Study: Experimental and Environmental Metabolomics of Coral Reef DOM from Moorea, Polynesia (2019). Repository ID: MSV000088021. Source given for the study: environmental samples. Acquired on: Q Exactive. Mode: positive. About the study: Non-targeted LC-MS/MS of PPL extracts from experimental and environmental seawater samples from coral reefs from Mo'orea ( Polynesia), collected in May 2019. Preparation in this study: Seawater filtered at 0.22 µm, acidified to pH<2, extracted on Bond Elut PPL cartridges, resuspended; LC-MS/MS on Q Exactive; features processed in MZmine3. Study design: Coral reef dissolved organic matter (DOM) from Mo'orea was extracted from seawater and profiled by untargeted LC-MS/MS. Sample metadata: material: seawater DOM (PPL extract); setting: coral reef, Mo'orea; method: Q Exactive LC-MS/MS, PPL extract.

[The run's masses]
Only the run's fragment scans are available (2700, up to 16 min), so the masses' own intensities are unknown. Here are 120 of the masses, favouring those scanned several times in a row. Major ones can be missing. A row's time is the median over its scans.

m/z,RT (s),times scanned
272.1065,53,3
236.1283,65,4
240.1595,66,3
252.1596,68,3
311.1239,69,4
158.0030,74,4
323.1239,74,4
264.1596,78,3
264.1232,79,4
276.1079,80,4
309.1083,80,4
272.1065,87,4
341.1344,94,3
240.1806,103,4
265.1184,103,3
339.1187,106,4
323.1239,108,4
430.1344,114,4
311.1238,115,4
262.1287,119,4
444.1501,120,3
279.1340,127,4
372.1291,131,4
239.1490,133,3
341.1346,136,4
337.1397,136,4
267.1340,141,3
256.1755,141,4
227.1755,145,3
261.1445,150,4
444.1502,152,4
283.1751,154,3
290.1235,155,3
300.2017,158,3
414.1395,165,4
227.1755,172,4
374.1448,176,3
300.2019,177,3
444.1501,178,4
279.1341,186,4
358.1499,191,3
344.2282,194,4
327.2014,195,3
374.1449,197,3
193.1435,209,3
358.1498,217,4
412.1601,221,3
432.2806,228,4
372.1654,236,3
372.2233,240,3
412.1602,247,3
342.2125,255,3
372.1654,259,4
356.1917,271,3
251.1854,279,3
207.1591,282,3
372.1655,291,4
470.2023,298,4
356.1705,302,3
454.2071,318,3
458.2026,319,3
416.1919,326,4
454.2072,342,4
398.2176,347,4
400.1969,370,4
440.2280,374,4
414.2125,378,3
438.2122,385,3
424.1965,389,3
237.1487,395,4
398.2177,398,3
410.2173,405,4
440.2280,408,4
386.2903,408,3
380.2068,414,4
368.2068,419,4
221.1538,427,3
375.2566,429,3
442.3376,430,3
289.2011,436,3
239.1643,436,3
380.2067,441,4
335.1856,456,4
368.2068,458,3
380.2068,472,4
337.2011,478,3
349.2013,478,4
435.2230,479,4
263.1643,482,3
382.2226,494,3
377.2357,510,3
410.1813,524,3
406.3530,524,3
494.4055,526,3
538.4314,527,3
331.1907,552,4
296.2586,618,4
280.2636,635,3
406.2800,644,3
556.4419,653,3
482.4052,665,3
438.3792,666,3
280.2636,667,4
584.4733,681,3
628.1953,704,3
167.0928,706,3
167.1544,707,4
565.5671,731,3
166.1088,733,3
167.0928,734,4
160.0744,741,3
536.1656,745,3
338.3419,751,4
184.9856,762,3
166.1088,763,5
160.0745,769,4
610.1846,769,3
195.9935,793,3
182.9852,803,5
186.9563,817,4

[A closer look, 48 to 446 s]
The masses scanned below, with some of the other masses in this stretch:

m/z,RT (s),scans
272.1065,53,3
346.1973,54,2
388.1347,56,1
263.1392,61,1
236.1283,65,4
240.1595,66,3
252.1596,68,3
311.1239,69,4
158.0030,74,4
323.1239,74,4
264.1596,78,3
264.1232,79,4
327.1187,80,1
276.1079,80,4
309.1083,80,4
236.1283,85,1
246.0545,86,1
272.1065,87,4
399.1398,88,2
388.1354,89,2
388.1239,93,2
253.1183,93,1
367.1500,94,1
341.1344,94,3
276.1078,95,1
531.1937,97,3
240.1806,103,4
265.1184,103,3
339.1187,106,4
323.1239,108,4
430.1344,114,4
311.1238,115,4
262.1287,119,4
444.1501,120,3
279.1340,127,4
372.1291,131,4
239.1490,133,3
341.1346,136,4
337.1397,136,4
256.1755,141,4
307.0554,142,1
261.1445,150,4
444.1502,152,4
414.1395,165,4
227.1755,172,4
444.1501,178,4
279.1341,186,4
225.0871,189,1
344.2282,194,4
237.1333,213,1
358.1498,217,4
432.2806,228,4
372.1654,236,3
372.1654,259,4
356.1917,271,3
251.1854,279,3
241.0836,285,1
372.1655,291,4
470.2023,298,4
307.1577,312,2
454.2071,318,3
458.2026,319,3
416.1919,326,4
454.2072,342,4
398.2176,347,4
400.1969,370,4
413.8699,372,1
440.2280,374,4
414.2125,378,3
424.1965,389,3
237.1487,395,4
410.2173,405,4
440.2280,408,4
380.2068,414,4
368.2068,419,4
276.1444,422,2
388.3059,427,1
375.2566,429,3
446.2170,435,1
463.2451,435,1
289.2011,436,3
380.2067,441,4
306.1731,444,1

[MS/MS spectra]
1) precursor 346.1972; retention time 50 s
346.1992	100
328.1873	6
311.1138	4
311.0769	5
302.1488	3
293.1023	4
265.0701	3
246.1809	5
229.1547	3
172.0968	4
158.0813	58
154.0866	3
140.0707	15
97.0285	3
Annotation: Ion C15H28N3O6+, likely [M+H]+ of C15H27N3O6; structure open. (p = 0.94). Likely class: Carboxylic acids and derivatives.
Structure candidates for C15H27N3O6 [M+H]+, most likely first: O=C(O)CCC(=O)NCCCCNCCCNC(=O)CCC(=O)O (in silico): 0.22; something else: 0.78
Peak formulas, by exact mass: 346.1992: C15H28N3O6+ precursor; 328.1873: C15H26N3O5+; 246.1809: C11H24N3O3+; 229.1547: C11H21N2O3+; 172.0968: C8H14NO3+; 158.0813: C7H12NO3+; 154.0866: C8H12NO2+; 140.0707: C7H10NO2+; 97.0285: C5H5O2+

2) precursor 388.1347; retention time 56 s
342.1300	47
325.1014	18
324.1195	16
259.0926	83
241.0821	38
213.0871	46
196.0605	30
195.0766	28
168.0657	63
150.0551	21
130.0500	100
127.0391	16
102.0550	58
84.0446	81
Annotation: Ion C15H22N3O9+, likely [M+H]+ of C15H21N3O9; structure open. (p = 0.77). Likely class: Carboxylic acids and derivatives.
Peak formulas, by exact mass: 342.1300: C14H20N3O7+; 324.1195: C14H18N3O6+; 259.0926: C10H15N2O6+; 241.0821: C10H13N2O5+; 213.0871: C9H13N2O4+; 196.0605: C9H10NO4+; 195.0766: C9H11N2O3+; 168.0657: C8H10NO3+; 150.0551: C8H8NO2+; 130.0500: C5H8NO3+; 127.0391: C6H7O3+; 102.0550: C4H8NO2+; 84.0446: C4H6NO+

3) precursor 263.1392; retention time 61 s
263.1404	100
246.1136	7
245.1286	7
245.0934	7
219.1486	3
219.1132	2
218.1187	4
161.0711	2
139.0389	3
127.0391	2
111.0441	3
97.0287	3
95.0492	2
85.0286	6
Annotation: Ion C14H19N2O3+, likely [M+H]+ of C14H18N2O3; structure open. (p = 0.71).
Peak formulas, by exact mass: 263.1404: C14H19N2O3+ precursor; 246.1136: C14H16NO3+; 245.1286: C14H17N2O2+; 219.1486: C13H19N2O+; 219.1132: C12H15N2O2+; 218.1187: C13H16NO2+; 161.0711: C9H9N2O+; 139.0389: C7H7O3+; 127.0391: C6H7O3+; 111.0441: C6H7O2+; 97.0287: C5H5O2+; 95.0492: C6H7O+; 85.0286: C4H5O2+

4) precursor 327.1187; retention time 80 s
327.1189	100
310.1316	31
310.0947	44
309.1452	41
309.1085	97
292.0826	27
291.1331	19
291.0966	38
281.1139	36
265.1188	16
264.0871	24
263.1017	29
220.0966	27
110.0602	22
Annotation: Ion formula C14H19N2O7+; adduct and structure open. (p = 0.95).
Peak formulas, by exact mass: 327.1189: C14H19N2O7+ precursor; 309.1085: C14H17N2O6+; 292.0826: C14H14NO6+; 281.1139: C13H17N2O5+; 265.1188: C13H17N2O4+; 264.0871: C13H14NO5+; 220.0966: C12H14NO3+; 110.0602: C6H8NO+

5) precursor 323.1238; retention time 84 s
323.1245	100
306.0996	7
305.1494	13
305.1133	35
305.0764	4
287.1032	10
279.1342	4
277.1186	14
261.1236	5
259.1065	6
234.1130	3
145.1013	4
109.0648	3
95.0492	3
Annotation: Ion formula C15H19N2O6+; adduct and structure open. (p = 0.99).
Peak formulas, by exact mass: 323.1245: C15H19N2O6+ precursor; 305.1133: C15H17N2O5+; 287.1032: C15H15N2O4+; 279.1342: C14H19N2O4+; 277.1186: C14H17N2O4+; 261.1236: C14H17N2O3+; 234.1130: C13H16NO3+; 145.1013: C11H13+; 109.0648: C7H9O+; 95.0492: C6H7O+

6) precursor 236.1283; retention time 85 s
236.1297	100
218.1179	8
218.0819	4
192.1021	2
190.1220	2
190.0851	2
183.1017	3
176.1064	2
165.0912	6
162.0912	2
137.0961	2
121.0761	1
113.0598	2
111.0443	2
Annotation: Ion formula C13H18NO3+; adduct and structure open. (p = 0.99).
Peak formulas, by exact mass: 236.1297: C13H18NO3+ precursor; 218.1179: C13H16NO2+; 192.1021: C11H14NO2+; 190.1220: C12H16NO+; 183.1017: C10H15O3+; 176.1064: C11H14NO+; 165.0912: C10H13O2+; 162.0912: C10H12NO+; 137.0961: C9H13O+; 113.0598: C6H9O2+; 111.0443: C6H7O2+

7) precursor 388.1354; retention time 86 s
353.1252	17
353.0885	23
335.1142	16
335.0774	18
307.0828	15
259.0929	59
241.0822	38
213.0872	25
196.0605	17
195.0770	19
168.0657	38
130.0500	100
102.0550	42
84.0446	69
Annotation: Ion C15H22N3O9+, likely [M+H]+ of C15H21N3O9; structure open. (p = 0.77). Likely class: Carboxylic acids and derivatives.
Peak formulas, by exact mass: 259.0929: C10H15N2O6+; 241.0822: C10H13N2O5+; 213.0872: C9H13N2O4+; 196.0605: C9H10NO4+; 195.0770: C9H11N2O3+; 168.0657: C8H10NO3+; 130.0500: C5H8NO3+; 102.0550: C4H8NO2+; 84.0446: C4H6NO+

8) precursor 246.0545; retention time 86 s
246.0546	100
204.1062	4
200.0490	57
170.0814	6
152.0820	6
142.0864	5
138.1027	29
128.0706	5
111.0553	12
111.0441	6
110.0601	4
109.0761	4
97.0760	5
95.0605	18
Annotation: Best ion formula, uncertain: C8H12N3O4S+. (p = 0.89).
Peak formulas, by exact mass: 246.0546: C8H12N3O4S+ precursor; 200.0490: C7H10N3O2S+; 170.0814: C8H12NO3+; 152.0820: C7H10N3O+; 142.0864: C7H12NO2+; 138.1027: C7H12N3+; 128.0706: C6H10NO2+; 111.0553: C5H7N2O+; 111.0441: C6H7O2+; 110.0601: C6H8NO+; 109.0761: C6H9N2+; 97.0760: C5H9N2+; 95.0605: C5H7N2+

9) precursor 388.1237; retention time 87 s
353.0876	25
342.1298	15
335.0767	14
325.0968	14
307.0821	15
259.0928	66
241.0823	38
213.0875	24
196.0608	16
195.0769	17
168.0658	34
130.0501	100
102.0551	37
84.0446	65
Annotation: Ion formula C16H22NO10+; adduct and structure open. (p = 0.97).
Peak formulas, by exact mass: 353.0876: C16H17O9+; 335.0767: C16H15O8+; 307.0821: C15H15O7+; 196.0608: C9H10NO4+; 168.0658: C8H10NO3+

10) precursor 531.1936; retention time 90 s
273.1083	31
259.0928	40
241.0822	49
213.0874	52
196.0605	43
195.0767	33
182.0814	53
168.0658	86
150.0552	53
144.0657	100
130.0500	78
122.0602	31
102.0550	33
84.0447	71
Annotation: Ion C21H31N4O12+, likely [M+H]+ of C21H30N4O12; structure open. (p = 0.91). Likely class: Carboxylic acids and derivatives.
Peak formulas, by exact mass: 273.1083: C11H17N2O6+; 259.0928: C10H15N2O6+; 241.0822: C10H13N2O5+; 213.0874: C9H13N2O4+; 196.0605: C9H10NO4+; 195.0767: C9H11N2O3+; 182.0814: C9H12NO3+; 168.0658: C8H10NO3+; 150.0552: C8H8NO2+; 144.0657: C6H10NO3+; 130.0500: C5H8NO3+; 122.0602: C7H8NO+; 102.0550: C4H8NO2+; 84.0447: C4H6NO+

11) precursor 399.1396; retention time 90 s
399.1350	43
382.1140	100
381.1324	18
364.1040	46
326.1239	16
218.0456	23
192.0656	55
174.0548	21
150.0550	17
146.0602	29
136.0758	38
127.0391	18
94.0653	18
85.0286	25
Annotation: Ion C17H23N2O9+, likely [M+H]+ of C17H22N2O9; structure open. (p = 0.97). Likely class: Organooxygen compounds.
Peak formulas, by exact mass: 382.1140: C17H20NO9+; 364.1040: C17H18NO8+; 326.1239: C15H20NO7+; 218.0456: C11H8NO4+; 192.0656: C10H10NO3+; 174.0548: C10H8NO2+; 150.0550: C8H8NO2+; 146.0602: C9H8NO+; 136.0758: C8H10NO+; 127.0391: C6H7O3+; 94.0653: C6H8N+; 85.0286: C4H5O2+

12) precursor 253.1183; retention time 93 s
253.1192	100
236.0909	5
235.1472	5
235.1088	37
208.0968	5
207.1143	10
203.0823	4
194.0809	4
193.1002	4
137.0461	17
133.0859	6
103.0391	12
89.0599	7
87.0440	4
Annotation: Ion formula C12H17N2O4+; adduct and structure open. (p = 0.99).
Peak formulas, by exact mass: 253.1192: C12H17N2O4+ precursor; 235.1088: C12H15N2O3+; 208.0968: C11H14NO3+; 203.0823: C11H11N2O2+; 194.0809: C10H12NO3+; 133.0859: C6H13O3+; 103.0391: C4H7O3+; 89.0599: C4H9O2+; 87.0440: C4H7O2+

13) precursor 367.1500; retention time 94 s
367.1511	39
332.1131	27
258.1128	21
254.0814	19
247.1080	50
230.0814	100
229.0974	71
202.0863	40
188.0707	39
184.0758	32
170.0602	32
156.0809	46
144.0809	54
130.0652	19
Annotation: Ion C17H23N2O7+; neutral C17H22N2O7, RDBE 8; structure open.
Peak formulas, by exact mass: 367.1511: C17H23N2O7+ precursor; 332.1131: C17H18NO6+; 258.1128: C15H16NO3+; 254.0814: C15H12NO3+; 247.1080: C13H15N2O3+; 230.0814: C13H12NO3+; 229.0974: C13H13N2O2+; 202.0863: C12H12NO2+; 188.0707: C11H10NO2+; 184.0758: C12H10NO+; 170.0602: C11H8NO+; 156.0809: C11H10N+; 144.0809: C10H10N+; 130.0652: C9H8N+

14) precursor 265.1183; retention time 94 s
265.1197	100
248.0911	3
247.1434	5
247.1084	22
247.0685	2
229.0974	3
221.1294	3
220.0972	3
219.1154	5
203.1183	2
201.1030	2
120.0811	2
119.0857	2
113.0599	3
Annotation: Ion formula C13H17N2O4+; adduct and structure open. (p = 0.99).
Peak formulas, by exact mass: 265.1197: C13H17N2O4+ precursor; 248.0911: C13H14NO4+; 247.1084: C13H15N2O3+; 229.0974: C13H13N2O2+; 221.1294: C12H17N2O2+; 220.0972: C12H14NO3+; 203.1183: C12H15N2O+; 201.1030: C12H13N2O+; 120.0811: C8H10N+; 119.0857: C9H11+; 113.0599: C6H9O2+

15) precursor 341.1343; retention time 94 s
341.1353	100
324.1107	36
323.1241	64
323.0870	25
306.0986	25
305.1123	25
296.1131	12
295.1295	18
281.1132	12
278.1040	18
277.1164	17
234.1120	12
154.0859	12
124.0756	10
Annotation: Ion formula C15H21N2O7+; adduct and structure open. (p = 0.99).
Peak formulas, by exact mass: 341.1353: C15H21N2O7+ precursor; 323.1241: C15H19N2O6+; 306.0986: C15H16NO6+; 296.1131: C14H18NO6+; 295.1295: C14H19N2O5+; 281.1132: C13H17N2O5+; 234.1120: C13H16NO3+; 154.0859: C8H12NO2+; 124.0756: C7H10NO+

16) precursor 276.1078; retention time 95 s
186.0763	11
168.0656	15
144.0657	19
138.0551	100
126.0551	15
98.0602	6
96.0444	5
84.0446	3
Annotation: Ion formula C11H18NO7+; adduct and structure open. (p = 1.00). Likely class: Organooxygen compounds.
Peak formulas, by exact mass: 186.0763: C8H12NO4+; 168.0656: C8H10NO3+; 144.0657: C6H10NO3+; 138.0551: C7H8NO2+; 126.0551: C6H8NO2+; 98.0602: C5H8NO+; 96.0444: C5H6NO+

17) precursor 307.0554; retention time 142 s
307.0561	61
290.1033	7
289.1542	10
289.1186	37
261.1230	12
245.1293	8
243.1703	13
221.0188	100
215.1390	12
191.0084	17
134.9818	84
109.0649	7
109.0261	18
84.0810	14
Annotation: Fragments with one fitting formula: 109.0649 C7H9O+, 84.0810 C5H10N+.

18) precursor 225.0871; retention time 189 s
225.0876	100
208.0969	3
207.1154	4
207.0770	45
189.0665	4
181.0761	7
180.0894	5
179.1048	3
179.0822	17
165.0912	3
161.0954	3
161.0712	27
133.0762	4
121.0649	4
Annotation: Ion C10H13N2O4+, likely [M+H]+ of C10H12N2O4; structure open. (p = 0.92).
Peak formulas, by exact mass: 225.0876: C10H13N2O4+ precursor; 207.0770: C10H11N2O3+; 189.0665: C10H9N2O2+; 180.0894: C9H12N2O2+•; 179.0822: C9H11N2O2+; 161.0712: C9H9N2O+; 133.0762: C8H9N2+; 121.0649: C8H9O+

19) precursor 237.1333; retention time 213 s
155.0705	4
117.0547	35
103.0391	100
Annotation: Ion C10H21O6+, likely [M+H]+ of C10H20O6; structure open. (p = 0.97).
Peak formulas, by exact mass: 117.0547: C5H9O3+; 103.0391: C4H7O3+

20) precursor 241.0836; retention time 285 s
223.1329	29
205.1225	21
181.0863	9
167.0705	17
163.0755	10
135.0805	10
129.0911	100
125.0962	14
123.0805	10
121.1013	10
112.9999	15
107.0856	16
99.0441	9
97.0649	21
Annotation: Best ion formula, uncertain: C10H18KO4+. Another ion of the same compound would help confirm this. (p = 0.57).
Peak formulas, by exact mass: 135.0805: C9H11O+; 129.0911: C7H13O2+; 125.0962: C8H13O+; 123.0805: C8H11O+; 121.1013: C9H13+; 112.9999: C3H6KO2+; 107.0856: C8H11+; 99.0441: C5H7O2+; 97.0649: C6H9O+

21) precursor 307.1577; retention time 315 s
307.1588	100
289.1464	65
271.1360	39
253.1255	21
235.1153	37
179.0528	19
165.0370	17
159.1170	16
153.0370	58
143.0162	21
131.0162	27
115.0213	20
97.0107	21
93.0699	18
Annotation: The ion is best explained as C14H27O5S+.
Peak formulas, by exact mass: 307.1588: C14H27O5S+ precursor; 289.1464: C14H25O4S+; 271.1360: C14H23O3S+; 253.1255: C14H21O2S+; 235.1153: C14H19OS+; 165.0370: C9H9OS+; 159.1170: C12H15+; 153.0370: C8H9OS+; 143.0162: C6H7O2S+; 131.0162: C5H7O2S+; 115.0213: C5H7OS+; 97.0107: C5H5S+; 93.0699: C7H9+

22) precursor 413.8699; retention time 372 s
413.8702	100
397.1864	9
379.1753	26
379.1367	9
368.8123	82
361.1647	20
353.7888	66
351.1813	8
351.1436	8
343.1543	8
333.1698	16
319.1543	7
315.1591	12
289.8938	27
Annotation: Ion formula C11H15Br3NO+; adduct and structure open. (p = 0.96). Likely class: Benzene and substituted derivatives.
Peak formulas, by exact mass: 413.8702: C11H15Br3NO+ precursor; 368.8123: C9H8Br3O+; 353.7888: C8H5Br3O+•; 289.8938: C9H8Br2O+•

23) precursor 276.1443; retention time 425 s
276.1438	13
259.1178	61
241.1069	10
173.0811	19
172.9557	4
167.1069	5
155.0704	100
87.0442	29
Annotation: Ion formula C12H22NO6+; adduct and structure open. (p = 1.00).
Peak formulas, by exact mass: 276.1438: C12H22NO6+ precursor; 259.1178: C12H19O6+; 241.1069: C12H17O5+; 173.0811: C8H13O4+; 167.1069: C10H15O2+; 155.0704: C8H11O3+; 87.0442: C4H7O2+

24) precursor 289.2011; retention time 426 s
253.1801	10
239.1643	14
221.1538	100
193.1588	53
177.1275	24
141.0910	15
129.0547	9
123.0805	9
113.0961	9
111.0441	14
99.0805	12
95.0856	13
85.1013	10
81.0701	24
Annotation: Ion C15H29O5+, likely [M+H]+ of C15H28O5; structure open. (p = 1.00).
Peak formulas, by exact mass: 253.1801: C15H25O3+; 239.1643: C14H23O3+; 221.1538: C14H21O2+; 193.1588: C13H21O+; 177.1275: C12H17O+; 141.0910: C8H13O2+; 129.0547: C6H9O3+; 123.0805: C8H11O+; 113.0961: C7H13O+; 111.0441: C6H7O2+; 99.0805: C6H11O+; 95.0856: C7H11+; 85.1013: C6H13+; 81.0701: C6H9+

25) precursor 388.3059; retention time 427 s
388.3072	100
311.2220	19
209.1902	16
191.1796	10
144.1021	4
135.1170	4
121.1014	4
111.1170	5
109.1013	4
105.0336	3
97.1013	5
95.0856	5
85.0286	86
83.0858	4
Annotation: acylcarnitine; CAR 14:0;O; C21H41NO5; [M+H]+. Only the carbons, unsaturation and extra oxygens of the chain are known.
Peak formulas, by exact mass: 388.3072: C21H42NO5+ precursor; 311.2220: C18H31O4+; 209.1902: C14H25O+; 191.1796: C14H23+; 144.1021: C7H14NO2+; 135.1170: C10H15+; 121.1014: C9H13+; 111.1170: C8H15+; 109.1013: C8H13+; 97.1013: C7H13+; 95.0856: C7H11+; 85.0286: C4H5O2+; 83.0858: C6H11+

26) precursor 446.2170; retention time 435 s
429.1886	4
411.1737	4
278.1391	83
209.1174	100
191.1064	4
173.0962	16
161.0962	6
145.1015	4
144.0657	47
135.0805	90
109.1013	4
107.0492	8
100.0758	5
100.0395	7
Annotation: Ion formula C24H32NO7+; adduct and structure open. (p = 0.98). Likely class: Benzene and substituted derivatives.
Peak formulas, by exact mass: 278.1391: C15H20NO4+; 209.1174: C12H17O3+; 191.1064: C12H15O2+; 173.0962: C12H13O+; 161.0962: C11H13O+; 144.0657: C6H10NO3+; 135.0805: C9H11O+; 107.0492: C7H7O+; 100.0758: C5H10NO+; 100.0395: C4H6NO2+

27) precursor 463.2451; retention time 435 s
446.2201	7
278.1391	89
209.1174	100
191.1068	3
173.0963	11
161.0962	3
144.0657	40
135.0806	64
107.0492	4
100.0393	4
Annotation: Ion C24H35N2O7+, likely [M+NH4]+ of C24H31NO7; structure open. (p = 0.92). Likely class: Benzene and substituted derivatives.
Peak formulas, by exact mass: 278.1391: C15H20NO4+; 209.1174: C12H17O3+; 173.0963: C12H13O+; 144.0657: C6H10NO3+; 135.0806: C9H11O+; 100.0393: C4H6NO2+

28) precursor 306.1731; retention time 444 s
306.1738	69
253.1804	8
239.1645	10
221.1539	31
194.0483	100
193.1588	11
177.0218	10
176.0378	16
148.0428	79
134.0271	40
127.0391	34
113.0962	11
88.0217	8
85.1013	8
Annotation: C14H28NO4S+ fits the precursor's mass; [M+H]+ of C14H27NO4S. Structure not assigned.
Peak formulas, by exact mass: 306.1738: C14H28NO4S+ precursor; 239.1645: C14H23O3+; 221.1539: C14H21O2+; 194.0483: C6H12NO4S+; 193.1588: C13H21O+; 177.0218: C6H9O4S+; 176.0378: C6H10NO3S+; 148.0428: C5H10NO2S+; 134.0271: C4H8NO2S+; 127.0391: C6H7O3+; 113.0962: C7H13O+; 88.0217: C3H6NS+; 85.1013: C6H13+

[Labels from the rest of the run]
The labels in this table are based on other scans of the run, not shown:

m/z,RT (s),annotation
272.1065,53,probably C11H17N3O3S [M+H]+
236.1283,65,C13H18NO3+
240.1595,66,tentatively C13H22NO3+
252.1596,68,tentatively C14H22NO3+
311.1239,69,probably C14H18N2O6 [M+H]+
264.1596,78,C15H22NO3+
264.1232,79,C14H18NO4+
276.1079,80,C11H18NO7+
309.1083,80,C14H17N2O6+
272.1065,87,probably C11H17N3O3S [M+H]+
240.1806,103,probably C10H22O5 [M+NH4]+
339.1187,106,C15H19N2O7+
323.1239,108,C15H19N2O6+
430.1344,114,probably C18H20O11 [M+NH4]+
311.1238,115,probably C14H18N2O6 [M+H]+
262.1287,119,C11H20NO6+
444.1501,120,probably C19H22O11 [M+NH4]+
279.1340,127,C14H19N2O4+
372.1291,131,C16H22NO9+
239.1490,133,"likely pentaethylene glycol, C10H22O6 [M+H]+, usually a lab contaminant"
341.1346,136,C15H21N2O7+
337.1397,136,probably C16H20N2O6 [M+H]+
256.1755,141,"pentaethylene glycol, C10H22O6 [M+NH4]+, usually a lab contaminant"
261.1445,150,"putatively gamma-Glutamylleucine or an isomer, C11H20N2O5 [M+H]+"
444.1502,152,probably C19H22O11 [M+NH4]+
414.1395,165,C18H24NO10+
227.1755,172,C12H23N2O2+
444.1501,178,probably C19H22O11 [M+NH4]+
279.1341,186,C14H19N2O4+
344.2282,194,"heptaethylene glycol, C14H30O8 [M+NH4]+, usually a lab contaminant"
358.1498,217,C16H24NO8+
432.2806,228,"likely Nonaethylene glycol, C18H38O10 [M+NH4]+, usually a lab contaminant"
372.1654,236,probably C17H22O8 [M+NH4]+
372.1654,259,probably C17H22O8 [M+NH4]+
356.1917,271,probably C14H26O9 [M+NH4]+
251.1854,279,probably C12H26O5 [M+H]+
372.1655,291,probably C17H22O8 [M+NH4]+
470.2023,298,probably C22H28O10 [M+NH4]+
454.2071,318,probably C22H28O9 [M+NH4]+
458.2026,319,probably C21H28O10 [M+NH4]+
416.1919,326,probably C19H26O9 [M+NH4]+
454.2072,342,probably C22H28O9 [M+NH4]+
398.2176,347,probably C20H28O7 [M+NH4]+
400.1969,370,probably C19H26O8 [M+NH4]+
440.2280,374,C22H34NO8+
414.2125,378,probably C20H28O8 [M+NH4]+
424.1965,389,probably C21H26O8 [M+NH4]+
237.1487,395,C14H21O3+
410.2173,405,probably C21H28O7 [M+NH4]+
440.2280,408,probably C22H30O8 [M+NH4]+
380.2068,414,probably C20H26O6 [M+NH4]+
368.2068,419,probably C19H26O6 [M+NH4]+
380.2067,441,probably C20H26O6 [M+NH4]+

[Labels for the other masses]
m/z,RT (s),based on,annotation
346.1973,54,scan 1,probably C15H27N3O6 [M+H]+
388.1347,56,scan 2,probably C15H21N3O9 [M+H]+
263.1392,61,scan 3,probably C14H18N2O3 [M+H]+
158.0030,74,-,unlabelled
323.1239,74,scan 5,C15H19N2O6+
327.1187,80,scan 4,C14H19N2O7+
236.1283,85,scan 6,C13H18NO3+
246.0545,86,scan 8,tentatively C8H12N3O4S+
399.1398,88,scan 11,probably C17H22N2O9 [M+H]+
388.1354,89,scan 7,probably C15H21N3O9 [M+H]+
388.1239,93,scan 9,C16H22NO10+
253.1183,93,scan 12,C12H17N2O4+
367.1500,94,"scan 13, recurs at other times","C17H23N2O7+ (perhaps background, or a peak's tail)"
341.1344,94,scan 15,C15H21N2O7+
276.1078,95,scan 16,C11H18NO7+
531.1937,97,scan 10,probably C21H30N4O12 [M+H]+
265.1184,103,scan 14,C13H17N2O4+
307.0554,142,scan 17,unlabelled
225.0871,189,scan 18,probably C10H12N2O4 [M+H]+
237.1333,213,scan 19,probably C10H20O6 [M+H]+
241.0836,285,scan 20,tentatively C10H18KO4+
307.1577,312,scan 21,C14H27O5S+
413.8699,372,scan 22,C11H15Br3NO+
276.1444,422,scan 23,C12H22NO6+
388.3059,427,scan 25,"CAR 14:0;O, C21H41NO5 [M+H]+"
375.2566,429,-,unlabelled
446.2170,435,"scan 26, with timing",probably [M+H]+ of the molecule that gives 463.2451 (C24H31NO7)
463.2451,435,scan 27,probably C24H31NO7 [M+NH4]+
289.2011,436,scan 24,probably C15H28O5 [M+H]+
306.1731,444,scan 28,probably C14H27NO4S [M+H]+

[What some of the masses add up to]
- At 435 s, 2 masses probably come from one molecule, C24H31NO7: 463.2451 [M+NH4]+ and 446.2170 [M+H]+.